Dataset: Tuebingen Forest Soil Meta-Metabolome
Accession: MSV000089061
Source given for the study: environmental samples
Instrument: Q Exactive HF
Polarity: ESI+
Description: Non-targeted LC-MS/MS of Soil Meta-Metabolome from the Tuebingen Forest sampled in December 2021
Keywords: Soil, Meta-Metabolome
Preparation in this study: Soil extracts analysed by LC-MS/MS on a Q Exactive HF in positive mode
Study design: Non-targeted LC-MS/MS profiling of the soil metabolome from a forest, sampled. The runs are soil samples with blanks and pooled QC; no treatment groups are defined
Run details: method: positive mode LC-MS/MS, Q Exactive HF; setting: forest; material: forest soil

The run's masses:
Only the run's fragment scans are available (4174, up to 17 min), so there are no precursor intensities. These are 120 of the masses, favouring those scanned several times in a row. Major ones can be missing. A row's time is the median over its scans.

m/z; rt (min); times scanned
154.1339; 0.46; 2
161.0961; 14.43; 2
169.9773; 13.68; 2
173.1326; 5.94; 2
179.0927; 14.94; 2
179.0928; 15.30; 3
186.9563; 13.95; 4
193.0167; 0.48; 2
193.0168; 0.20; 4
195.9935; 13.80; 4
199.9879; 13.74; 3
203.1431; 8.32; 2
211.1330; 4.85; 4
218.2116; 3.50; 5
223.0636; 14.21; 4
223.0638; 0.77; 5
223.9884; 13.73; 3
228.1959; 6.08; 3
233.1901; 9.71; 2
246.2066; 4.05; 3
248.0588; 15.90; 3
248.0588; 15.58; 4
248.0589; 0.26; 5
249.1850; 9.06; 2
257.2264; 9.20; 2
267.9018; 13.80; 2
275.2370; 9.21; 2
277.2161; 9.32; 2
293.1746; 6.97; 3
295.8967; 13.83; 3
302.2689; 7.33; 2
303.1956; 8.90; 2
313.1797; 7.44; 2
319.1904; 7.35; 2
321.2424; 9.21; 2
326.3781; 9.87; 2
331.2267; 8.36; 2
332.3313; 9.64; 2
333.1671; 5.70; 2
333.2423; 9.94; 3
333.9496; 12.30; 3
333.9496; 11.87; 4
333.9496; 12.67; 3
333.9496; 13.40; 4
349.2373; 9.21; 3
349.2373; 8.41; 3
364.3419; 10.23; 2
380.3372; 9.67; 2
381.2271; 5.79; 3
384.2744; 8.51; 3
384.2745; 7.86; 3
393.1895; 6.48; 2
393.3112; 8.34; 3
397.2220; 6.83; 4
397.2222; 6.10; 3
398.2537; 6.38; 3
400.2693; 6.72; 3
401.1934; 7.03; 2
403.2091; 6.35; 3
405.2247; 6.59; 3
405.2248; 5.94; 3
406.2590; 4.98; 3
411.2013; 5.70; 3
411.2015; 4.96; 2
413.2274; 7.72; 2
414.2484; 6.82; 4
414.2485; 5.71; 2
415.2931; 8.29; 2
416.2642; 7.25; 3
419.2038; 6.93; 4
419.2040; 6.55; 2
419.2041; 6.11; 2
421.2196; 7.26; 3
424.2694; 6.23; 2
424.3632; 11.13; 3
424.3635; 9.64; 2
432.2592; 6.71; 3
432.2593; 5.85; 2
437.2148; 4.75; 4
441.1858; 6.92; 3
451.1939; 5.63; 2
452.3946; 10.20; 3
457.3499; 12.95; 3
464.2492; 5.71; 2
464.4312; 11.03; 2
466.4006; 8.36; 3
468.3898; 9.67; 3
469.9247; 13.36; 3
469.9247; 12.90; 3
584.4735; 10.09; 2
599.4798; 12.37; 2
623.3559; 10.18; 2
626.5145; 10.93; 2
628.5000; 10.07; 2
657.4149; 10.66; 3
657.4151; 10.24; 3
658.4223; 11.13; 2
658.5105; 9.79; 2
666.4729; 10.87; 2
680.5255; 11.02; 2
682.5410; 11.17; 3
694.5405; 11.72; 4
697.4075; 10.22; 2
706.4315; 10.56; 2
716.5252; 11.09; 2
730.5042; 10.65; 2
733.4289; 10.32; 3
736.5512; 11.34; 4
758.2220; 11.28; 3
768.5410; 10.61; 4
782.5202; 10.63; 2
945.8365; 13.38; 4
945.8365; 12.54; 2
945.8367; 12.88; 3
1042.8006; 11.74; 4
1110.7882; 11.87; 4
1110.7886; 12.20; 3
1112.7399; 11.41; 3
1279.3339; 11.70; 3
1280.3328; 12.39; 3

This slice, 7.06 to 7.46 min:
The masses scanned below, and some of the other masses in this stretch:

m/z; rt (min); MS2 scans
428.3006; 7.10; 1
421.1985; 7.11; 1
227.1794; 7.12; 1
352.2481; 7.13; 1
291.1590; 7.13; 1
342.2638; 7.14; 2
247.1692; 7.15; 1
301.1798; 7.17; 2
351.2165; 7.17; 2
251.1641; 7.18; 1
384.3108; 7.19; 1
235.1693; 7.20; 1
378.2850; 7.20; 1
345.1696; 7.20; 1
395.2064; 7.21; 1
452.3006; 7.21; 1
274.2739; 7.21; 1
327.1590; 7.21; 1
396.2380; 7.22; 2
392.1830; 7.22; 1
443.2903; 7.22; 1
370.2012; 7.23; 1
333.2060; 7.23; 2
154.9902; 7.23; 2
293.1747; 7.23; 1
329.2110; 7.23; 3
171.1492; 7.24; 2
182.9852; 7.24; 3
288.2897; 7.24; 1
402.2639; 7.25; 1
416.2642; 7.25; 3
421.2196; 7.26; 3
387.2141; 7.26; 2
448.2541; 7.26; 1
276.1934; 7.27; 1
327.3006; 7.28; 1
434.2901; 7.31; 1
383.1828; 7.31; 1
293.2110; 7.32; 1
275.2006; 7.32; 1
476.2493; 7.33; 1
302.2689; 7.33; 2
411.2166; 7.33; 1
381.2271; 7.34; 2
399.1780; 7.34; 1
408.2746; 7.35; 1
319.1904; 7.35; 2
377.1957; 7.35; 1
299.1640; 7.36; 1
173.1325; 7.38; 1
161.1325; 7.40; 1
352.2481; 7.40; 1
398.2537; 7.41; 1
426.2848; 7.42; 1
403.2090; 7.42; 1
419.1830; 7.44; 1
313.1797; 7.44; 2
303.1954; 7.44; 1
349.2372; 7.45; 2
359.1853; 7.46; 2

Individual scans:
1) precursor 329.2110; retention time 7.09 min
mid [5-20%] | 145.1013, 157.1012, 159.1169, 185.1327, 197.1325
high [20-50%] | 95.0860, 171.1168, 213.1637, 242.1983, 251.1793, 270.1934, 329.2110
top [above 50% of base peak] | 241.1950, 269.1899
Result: Composition C21H29O3+; not identified further. Estimated probability 1.00.
Peak assignments: 95.0860 C7H11+; 145.1013 C11H13+; 157.1012 C12H13+; 159.1169 C12H15+; 171.1168 C13H15+; 185.1327 C14H17+; 197.1325 C15H17+; 213.1637 C16H21+; 241.1950 C18H25+; 251.1793 C19H23+; 269.1899 C19H25O+; 329.2110 C21H29O3+ precursor

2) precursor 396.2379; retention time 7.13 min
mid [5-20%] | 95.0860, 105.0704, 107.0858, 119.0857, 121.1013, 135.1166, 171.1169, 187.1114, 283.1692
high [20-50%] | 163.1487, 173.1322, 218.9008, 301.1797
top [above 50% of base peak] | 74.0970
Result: Ion formula probably C21H34NO6+. Estimated probability 0.84.
Peak assignments: 95.0860 C7H11+; 105.0704 C8H9+; 107.0858 C8H11+; 119.0857 C9H11+; 135.1166 C10H15+; 163.1487 C12H19+; 171.1169 C13H15+; 173.1322 C13H17+; 187.1114 C13H15O+; 283.1692 C19H23O2+; 301.1797 C19H25O3+

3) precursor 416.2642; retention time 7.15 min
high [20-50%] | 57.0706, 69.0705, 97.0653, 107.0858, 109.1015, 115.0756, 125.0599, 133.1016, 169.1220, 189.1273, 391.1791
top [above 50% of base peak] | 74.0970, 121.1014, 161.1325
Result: Composition C21H38NO7+; not identified further. Estimated probability 0.98.
Peak assignments: 57.0706 C4H9+; 69.0705 C5H9+; 97.0653 C6H9O+; 107.0858 C8H11+; 109.1015 C8H13+; 115.0756 C6H11O2+; 125.0599 C7H9O2+; 161.1325 C12H17+; 169.1220 C10H17O2+; 189.1273 C13H17O+

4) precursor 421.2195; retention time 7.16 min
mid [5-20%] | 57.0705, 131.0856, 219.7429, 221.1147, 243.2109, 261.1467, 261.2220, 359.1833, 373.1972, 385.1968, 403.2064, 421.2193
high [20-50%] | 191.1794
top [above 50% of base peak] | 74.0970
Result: Composition C21H34NaO7+; not identified further. This ion alone may not settle the call.

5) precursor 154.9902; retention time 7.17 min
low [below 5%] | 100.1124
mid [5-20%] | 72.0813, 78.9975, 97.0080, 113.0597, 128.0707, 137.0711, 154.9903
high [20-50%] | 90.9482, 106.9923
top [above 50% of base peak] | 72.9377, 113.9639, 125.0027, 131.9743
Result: Probably not a sample metabolite as such: iron adduct ion, FeC4H7N2O+. Estimated probability 0.90.

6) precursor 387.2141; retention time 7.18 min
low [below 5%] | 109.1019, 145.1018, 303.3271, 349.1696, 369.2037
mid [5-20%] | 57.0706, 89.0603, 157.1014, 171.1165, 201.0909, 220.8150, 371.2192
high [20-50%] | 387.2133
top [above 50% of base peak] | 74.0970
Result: C21H32NaO5+; most likely C21H32O5 as [M+Na]+. No structure assigned. Much of the strong signal is not assigned to this ion.

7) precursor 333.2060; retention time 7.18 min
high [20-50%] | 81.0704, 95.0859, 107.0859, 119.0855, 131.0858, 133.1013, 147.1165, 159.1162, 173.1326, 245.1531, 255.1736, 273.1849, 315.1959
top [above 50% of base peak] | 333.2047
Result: Composition C20H29O4+; not identified further. Estimated probability 1.00.
Peak assignments: 81.0704 C6H9+; 95.0859 C7H11+; 107.0859 C8H11+; 119.0855 C9H11+; 131.0858 C10H11+; 147.1165 C11H15+; 159.1162 C12H15+; 173.1326 C13H17+; 273.1849 C18H25O2+; 315.1959 C20H27O3+; 333.2047 C20H29O4+ precursor

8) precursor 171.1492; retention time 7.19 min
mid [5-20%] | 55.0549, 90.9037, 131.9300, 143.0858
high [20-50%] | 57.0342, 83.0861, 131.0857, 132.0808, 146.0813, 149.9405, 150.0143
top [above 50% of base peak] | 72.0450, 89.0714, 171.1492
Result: C9H19N2O+; most likely C9H18N2O as [M+H]+. No structure assigned. Estimated probability 0.93.
Peak assignments: 55.0549 C4H7+; 57.0342 C3H5O+; 72.0450 C3H6NO+; 83.0861 C6H11+; 89.0714 C3H9N2O+; 171.1492 C9H19N2O+ precursor

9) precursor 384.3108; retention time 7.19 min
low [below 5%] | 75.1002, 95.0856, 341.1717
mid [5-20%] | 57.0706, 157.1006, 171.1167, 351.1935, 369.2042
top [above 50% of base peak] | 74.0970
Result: Ion formula probably C22H42NO4+. Estimated probability 0.90.
Peak assignments: 57.0706 C4H9+; 74.0970 C4H12N+; 95.0856 C7H11+; 157.1006 C12H13+; 171.1167 C13H15+

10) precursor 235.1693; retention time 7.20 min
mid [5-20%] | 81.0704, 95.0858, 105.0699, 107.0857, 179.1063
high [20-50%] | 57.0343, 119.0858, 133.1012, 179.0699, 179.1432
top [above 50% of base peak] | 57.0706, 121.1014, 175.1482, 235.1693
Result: Composition C15H23O2+; not identified further. Estimated probability 1.00.
Peak assignments: 57.0343 C3H5O+; 57.0706 C4H9+; 81.0704 C6H9+; 95.0858 C7H11+; 105.0699 C8H9+; 107.0857 C8H11+; 119.0858 C9H11+; 175.1482 C13H19+; 179.1063 C11H15O2+; 179.1432 C12H19O+; 235.1693 C15H23O2+ precursor

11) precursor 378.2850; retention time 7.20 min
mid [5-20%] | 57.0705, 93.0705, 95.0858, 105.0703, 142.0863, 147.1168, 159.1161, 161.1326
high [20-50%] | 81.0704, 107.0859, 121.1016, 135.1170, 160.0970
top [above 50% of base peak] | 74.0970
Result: Ion formula probably C19H40NO6+. Estimated probability 0.77.
Peak assignments: 57.0705 C4H9+; 81.0704 C6H9+; 93.0705 C7H9+; 95.0858 C7H11+; 105.0703 C8H9+; 107.0859 C8H11+; 135.1170 C10H15+; 147.1168 C11H15+; 160.0970 C7H14NO3+; 161.1326 C12H17+

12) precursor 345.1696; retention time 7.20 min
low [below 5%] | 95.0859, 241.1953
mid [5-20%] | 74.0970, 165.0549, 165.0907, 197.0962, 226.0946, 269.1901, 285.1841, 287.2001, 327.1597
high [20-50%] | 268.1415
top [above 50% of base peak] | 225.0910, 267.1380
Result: C20H25O5+; most likely C20H24O5 as [M+H]+. No structure assigned. Estimated probability 0.82.
Peak assignments: 95.0859 C7H11+; 165.0549 C9H9O3+; 165.0907 C10H13O2+; 197.0962 C14H13O+; 225.0910 C15H13O2+; 267.1380 C18H19O2+; 327.1597 C20H23O4+

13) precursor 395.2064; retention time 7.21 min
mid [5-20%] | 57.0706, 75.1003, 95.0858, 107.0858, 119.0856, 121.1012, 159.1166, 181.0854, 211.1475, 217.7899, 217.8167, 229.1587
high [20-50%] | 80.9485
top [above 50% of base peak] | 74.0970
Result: Ion formula probably C21H31O7+. Much of the strong signal is not assigned to this ion.

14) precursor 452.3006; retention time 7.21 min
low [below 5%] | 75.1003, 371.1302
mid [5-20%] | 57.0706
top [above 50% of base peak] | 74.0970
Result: Ion formula probably C25H42NO6+. This ion alone may not settle the call. Estimated probability 0.79.
Peak assignments: 57.0706 C4H9+; 74.0970 C4H12N+

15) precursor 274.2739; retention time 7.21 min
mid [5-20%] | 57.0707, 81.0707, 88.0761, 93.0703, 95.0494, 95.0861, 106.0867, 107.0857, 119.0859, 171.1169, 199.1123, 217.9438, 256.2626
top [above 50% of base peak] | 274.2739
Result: Ion formula probably C16H36NO2+.

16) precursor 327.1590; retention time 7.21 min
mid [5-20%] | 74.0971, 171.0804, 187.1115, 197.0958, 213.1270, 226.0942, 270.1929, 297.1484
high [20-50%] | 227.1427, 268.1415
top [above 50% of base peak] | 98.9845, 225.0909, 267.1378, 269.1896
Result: Comes out with scan 12, and together they fit one molecule, C20H24O5, as [M+H]+ there and [M+H-H2O]+ here. So this ion is probably C20H23O4+.
Peak assignments: 171.0804 C12H11O+; 187.1115 C13H15O+; 197.0958 C14H13O+; 213.1270 C15H17O+; 225.0909 C15H13O2+; 227.1427 C16H19O+; 267.1378 C18H19O2+; 297.1484 C19H21O3+

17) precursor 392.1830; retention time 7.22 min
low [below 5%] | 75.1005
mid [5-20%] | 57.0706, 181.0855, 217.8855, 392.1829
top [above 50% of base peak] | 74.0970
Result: Composition C22H27NNaO4+; not identified further. This ion alone may not settle the call. Estimated probability 0.91.
Peak assignments: 57.0706 C4H9+; 74.0970 C4H12N+; 181.0855 C10H13O3+; 392.1829 C22H27NNaO4+ precursor

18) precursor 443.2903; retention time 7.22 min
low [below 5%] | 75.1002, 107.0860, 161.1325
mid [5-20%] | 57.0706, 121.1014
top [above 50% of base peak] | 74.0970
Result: Ion formula probably C26H39N2O4+. Estimated probability 0.60.
Peak assignments: 57.0706 C4H9+; 74.0970 C4H12N+; 161.1325 C12H17+

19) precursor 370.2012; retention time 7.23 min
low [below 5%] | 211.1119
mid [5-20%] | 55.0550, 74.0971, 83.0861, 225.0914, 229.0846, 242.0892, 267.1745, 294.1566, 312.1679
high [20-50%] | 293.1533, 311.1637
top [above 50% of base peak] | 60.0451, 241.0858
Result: Composition C22H28NO4+; not identified further. Estimated probability 0.93.
Peak assignments: 55.0550 C4H7+; 60.0451 C2H6NO+; 74.0971 C4H12N+; 83.0861 C6H11+; 225.0914 C15H13O2+; 241.0858 C15H13O3+; 267.1745 C19H23O+; 293.1533 C20H21O2+

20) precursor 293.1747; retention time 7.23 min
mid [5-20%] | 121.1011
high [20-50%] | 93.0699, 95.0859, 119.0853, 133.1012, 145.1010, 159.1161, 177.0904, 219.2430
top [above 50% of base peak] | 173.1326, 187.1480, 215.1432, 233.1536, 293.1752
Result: C17H25O4+; most likely C17H24O4 as [M+H]+. No structure assigned. Estimated probability 0.96.
Peak assignments: 93.0699 C7H9+; 95.0859 C7H11+; 119.0853 C9H11+; 145.1010 C11H13+; 173.1326 C13H17+; 177.0904 C11H13O2+; 187.1480 C14H19+; 215.1432 C15H19O+; 233.1536 C15H21O2+; 293.1752 C17H25O4+ precursor
Chance of each structure for C17H24O4 [M+H]+: COC(=O)C1(C)CCCC2(C)C3=C(CCC12)COC(=O)C3 (0.33); CC1CC2OC(=O)C3(C)CCCC(C)(C23)C12CCC(=O)O2 (0.03); none of these (0.64)

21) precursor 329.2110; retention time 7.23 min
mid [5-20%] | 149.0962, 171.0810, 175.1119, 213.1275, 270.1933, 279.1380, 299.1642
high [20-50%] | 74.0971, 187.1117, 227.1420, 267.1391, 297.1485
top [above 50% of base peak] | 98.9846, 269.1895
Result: C21H29O3+; most likely C21H28O3 as [M+H]+. No structure assigned.

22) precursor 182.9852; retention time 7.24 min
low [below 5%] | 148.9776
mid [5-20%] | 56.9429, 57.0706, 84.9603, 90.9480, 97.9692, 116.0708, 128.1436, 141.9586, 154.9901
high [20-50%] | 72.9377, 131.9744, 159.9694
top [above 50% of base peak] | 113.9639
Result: Reads as inorganic or metal-containing ion. Estimated probability 0.80.

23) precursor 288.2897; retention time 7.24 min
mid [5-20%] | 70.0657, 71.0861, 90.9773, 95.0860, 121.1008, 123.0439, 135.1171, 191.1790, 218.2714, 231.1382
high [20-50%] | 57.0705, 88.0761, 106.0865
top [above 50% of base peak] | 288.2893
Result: Composition C17H38NO2+; not identified further. Estimated probability 1.00.
Peak assignments: 57.0705 C4H9+; 71.0861 C5H11+; 95.0860 C7H11+; 135.1171 C10H15+; 288.2893 C17H38NO2+ precursor

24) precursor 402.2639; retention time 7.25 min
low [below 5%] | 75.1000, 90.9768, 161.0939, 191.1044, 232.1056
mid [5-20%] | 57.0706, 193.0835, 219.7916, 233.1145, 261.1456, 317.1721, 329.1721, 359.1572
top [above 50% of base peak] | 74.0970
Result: C24H36NO4+; most likely C24H35NO4 as [M+H]+. No structure assigned. Estimated probability 0.76.
Peak assignments: 57.0706 C4H9+; 74.0970 C4H12N+

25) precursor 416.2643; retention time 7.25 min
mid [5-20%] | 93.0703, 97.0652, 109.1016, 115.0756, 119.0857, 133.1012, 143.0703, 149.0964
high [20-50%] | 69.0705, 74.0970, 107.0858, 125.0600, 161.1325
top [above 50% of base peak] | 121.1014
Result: Composition C21H38NO7+; not identified further. Estimated probability 0.98.
Peak assignments: 69.0705 C5H9+; 93.0703 C7H9+; 97.0652 C6H9O+; 107.0858 C8H11+; 109.1016 C8H13+; 115.0756 C6H11O2+; 119.0857 C9H11+; 125.0600 C7H9O2+; 143.0703 C7H11O3+; 149.0964 C10H13O+; 161.1325 C12H17+

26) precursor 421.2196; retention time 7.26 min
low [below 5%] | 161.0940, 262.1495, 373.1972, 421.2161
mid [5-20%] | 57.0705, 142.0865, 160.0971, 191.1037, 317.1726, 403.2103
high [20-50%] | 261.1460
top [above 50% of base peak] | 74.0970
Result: Composition C21H34NaO7+; not identified further. This ion alone may not settle the call. Much of the strong signal is not assigned to this ion.

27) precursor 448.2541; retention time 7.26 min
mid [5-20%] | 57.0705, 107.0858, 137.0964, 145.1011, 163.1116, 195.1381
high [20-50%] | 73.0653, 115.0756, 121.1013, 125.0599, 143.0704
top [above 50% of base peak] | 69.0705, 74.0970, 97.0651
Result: Ion formula probably C21H38NO9+. Estimated probability 0.78.
Peak assignments: 57.0705 C4H9+; 69.0705 C5H9+; 73.0653 C4H9O+; 97.0651 C6H9O+; 107.0858 C8H11+; 115.0756 C6H11O2+; 125.0599 C7H9O2+; 137.0964 C9H13O+; 143.0704 C7H11O3+; 145.1011 C11H13+; 163.1116 C11H15O+; 195.1381 C12H19O2+

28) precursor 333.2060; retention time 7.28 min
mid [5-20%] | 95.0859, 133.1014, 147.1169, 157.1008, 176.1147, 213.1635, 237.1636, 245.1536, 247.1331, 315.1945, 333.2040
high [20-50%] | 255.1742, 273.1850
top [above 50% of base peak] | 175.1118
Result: C20H29O4+; most likely C20H28O4 as [M+H]+. No structure assigned. Estimated probability 0.84.
Peak assignments: 95.0859 C7H11+; 147.1169 C11H15+; 157.1008 C12H13+; 175.1118 C12H15O+; 213.1635 C16H21+; 237.1636 C18H21+; 245.1536 C16H21O2+; 247.1331 C15H19O3+; 255.1742 C18H23O+; 273.1850 C18H25O2+; 333.2040 C20H29O4+ precursor
Chance of each structure for C20H28O4 [M+H]+: COC(=O)C1(C)CCCC2(C)C3=CC(=O)OC(C(C)C)C3=CCC12 (0.07); COC(=O)C1(C)CCCC2(C)C(=O)CCC3CC(=CC3=O)CCC21 (0.03); none of these (0.90)

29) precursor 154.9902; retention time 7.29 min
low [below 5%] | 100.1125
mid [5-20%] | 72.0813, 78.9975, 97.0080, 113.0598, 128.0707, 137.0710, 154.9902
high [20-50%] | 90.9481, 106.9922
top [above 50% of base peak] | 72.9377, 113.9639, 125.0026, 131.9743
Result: Probably not a sample metabolite as such: iron adduct ion, FeC4H7N2O+. Estimated probability 0.90.

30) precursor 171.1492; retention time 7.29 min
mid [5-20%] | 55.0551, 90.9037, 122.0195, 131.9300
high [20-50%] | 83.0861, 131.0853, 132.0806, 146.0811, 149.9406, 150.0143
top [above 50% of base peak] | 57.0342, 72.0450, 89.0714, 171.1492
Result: C9H19N2O+; most likely C9H18N2O as [M+H]+. No structure assigned. Estimated probability 0.72.
Peak assignments: 55.0551 C4H7+; 57.0342 C3H5O+; 72.0450 C3H6NO+; 83.0861 C6H11+; 89.0714 C3H9N2O+; 171.1492 C9H19N2O+ precursor

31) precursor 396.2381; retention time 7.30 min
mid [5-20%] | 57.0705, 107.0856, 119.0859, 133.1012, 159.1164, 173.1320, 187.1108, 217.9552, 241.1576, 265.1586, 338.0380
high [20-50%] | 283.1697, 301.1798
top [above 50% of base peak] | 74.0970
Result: Ion formula probably C21H34NO6+. Estimated probability 0.84.
Peak assignments: 57.0705 C4H9+; 107.0856 C8H11+; 119.0859 C9H11+; 159.1164 C12H15+; 173.1320 C13H17+; 265.1586 C19H21O+; 283.1697 C19H23O2+; 301.1798 C19H25O3+

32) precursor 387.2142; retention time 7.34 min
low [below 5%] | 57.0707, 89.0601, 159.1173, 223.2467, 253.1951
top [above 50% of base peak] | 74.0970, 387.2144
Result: C21H32NaO5+; most likely C21H32O5 as [M+Na]+. No structure assigned.

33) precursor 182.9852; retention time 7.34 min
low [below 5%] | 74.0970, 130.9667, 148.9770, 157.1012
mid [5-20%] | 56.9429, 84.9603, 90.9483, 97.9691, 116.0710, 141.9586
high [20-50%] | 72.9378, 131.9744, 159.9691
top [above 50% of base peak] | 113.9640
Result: Reads as inorganic or metal-containing ion. Estimated probability 0.80.

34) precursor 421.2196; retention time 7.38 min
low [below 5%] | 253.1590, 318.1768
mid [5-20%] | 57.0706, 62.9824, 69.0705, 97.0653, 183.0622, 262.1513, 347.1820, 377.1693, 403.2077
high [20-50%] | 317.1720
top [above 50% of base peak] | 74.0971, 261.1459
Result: Composition C21H34NaO7+; not identified further. This ion alone may not settle the call.

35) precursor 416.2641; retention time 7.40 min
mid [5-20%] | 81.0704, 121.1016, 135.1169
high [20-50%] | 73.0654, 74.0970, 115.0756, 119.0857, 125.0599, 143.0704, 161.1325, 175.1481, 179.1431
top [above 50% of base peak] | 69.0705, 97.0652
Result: Composition C21H38NO7+; not identified further. Estimated probability 0.98.
Peak assignments: 69.0705 C5H9+; 73.0654 C4H9O+; 81.0704 C6H9+; 97.0652 C6H9O+; 115.0756 C6H11O2+; 119.0857 C9H11+; 125.0599 C7H9O2+; 135.1169 C10H15+; 143.0704 C7H11O3+; 161.1325 C12H17+; 175.1481 C13H19+; 179.1431 C12H19O+

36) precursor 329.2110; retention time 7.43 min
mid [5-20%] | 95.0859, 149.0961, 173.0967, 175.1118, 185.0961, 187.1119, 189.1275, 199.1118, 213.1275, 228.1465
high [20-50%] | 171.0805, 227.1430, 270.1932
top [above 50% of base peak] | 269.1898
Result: Composition C21H29O3+; not identified further. Estimated probability 1.00.
Peak assignments: 95.0859 C7H11+; 149.0961 C10H13O+; 171.0805 C12H11O+; 173.0967 C12H13O+; 175.1118 C12H15O+; 185.0961 C13H13O+; 187.1119 C13H15O+; 189.1275 C13H17O+; 199.1118 C14H15O+; 213.1275 C15H17O+; 227.1430 C16H19O+; 269.1898 C19H25O+

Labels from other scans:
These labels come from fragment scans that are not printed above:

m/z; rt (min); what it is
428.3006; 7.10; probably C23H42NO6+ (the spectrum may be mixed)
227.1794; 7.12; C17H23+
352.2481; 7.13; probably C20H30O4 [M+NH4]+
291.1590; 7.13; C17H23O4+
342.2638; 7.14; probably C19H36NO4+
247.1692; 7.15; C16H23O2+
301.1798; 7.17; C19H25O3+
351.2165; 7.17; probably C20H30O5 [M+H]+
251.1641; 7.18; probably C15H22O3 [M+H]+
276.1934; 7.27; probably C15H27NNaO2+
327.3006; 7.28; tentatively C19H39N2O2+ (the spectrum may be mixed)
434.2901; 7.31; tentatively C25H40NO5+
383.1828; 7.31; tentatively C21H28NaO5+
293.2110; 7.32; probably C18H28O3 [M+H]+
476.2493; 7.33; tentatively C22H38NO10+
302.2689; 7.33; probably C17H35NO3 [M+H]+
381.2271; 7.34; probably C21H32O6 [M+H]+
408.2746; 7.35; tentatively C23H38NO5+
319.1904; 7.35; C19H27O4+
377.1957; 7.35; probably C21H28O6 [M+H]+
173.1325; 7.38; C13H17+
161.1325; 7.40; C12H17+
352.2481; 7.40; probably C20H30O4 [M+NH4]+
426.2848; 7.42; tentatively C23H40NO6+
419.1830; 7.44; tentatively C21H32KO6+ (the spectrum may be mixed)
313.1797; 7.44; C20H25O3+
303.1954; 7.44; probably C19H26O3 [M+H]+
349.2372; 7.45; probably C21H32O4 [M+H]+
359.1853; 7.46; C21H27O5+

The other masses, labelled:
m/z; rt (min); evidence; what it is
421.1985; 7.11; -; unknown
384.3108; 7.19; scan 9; tentatively C22H42NO4+
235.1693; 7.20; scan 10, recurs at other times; C15H23O2+ (perhaps background, or a peak's tail)
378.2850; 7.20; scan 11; tentatively C19H40NO6+
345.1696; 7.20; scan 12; probably C20H24O5 [M+H]+
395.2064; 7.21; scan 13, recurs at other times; tentatively C21H31O7+ (the spectrum may be mixed) (perhaps background, or a peak's tail)
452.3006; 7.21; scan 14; tentatively C25H42NO6+
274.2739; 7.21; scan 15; tentatively C16H36NO2+
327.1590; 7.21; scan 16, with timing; probably [M+H-H2O]+ of the molecule that gives 345.1696 (C20H24O5)
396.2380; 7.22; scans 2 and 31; tentatively C21H34NO6+
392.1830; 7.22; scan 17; probably C22H27NNaO4+
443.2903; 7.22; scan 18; tentatively C26H39N2O4+
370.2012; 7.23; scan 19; C22H28NO4+
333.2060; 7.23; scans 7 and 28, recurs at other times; probably C20H28O4 [M+H]+ (perhaps background, or a peak's tail)
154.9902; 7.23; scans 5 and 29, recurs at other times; probably an iron adduct ion (perhaps background, or a peak's tail)
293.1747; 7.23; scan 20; probably C17H24O4 [M+H]+
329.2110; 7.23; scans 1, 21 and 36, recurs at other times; probably C21H28O3 [M+H]+ (perhaps background, or a peak's tail)
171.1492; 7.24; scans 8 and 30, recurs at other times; probably C9H18N2O [M+H]+ (perhaps background, or a peak's tail)
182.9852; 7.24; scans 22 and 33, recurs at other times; probably an inorganic or metal-containing ion (perhaps background, or a peak's tail)
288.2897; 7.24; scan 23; C17H38NO2+
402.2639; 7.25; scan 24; probably C24H35NO4 [M+H]+
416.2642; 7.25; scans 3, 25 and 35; C21H38NO7+
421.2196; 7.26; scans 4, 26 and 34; probably C21H34NaO7+
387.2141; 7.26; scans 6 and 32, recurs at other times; probably C21H32O5 [M+Na]+ (the spectrum may be mixed) (perhaps background, or a peak's tail)
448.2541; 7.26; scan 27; tentatively C21H38NO9+
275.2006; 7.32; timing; probably [M+H-H2O]+ of the molecule that gives 293.2110 (C18H28O3)
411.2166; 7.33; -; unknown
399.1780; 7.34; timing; probably [M+Na]+ of the molecule that gives 377.1957 (C21H28O6)
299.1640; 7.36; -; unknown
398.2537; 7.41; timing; probably [M+NH4]+ of the molecule that gives 381.2271 (C21H32O6)
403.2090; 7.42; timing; probably [M+Na]+ of the molecule that gives 381.2271 (C21H32O6)

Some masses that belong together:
- At 7.20 min, 2 masses probably come from one molecule, C20H24O5: 345.1696 [M+H]+ and 327.1590 [M+H-H2O]+.
- At 7.32 min, 2 masses probably come from one molecule, C18H28O3: 293.2110 [M+H]+ and 275.2006 [M+H-H2O]+.
- At 7.34 min, 3 masses probably come from one molecule, C21H32O6: 381.2271 [M+H]+, 403.2090 [M+Na]+ and 398.2537 [M+NH4]+.
- At 7.35 min, 2 masses probably come from one molecule, C21H28O6: 377.1957 [M+H]+ and 399.1780 [M+Na]+.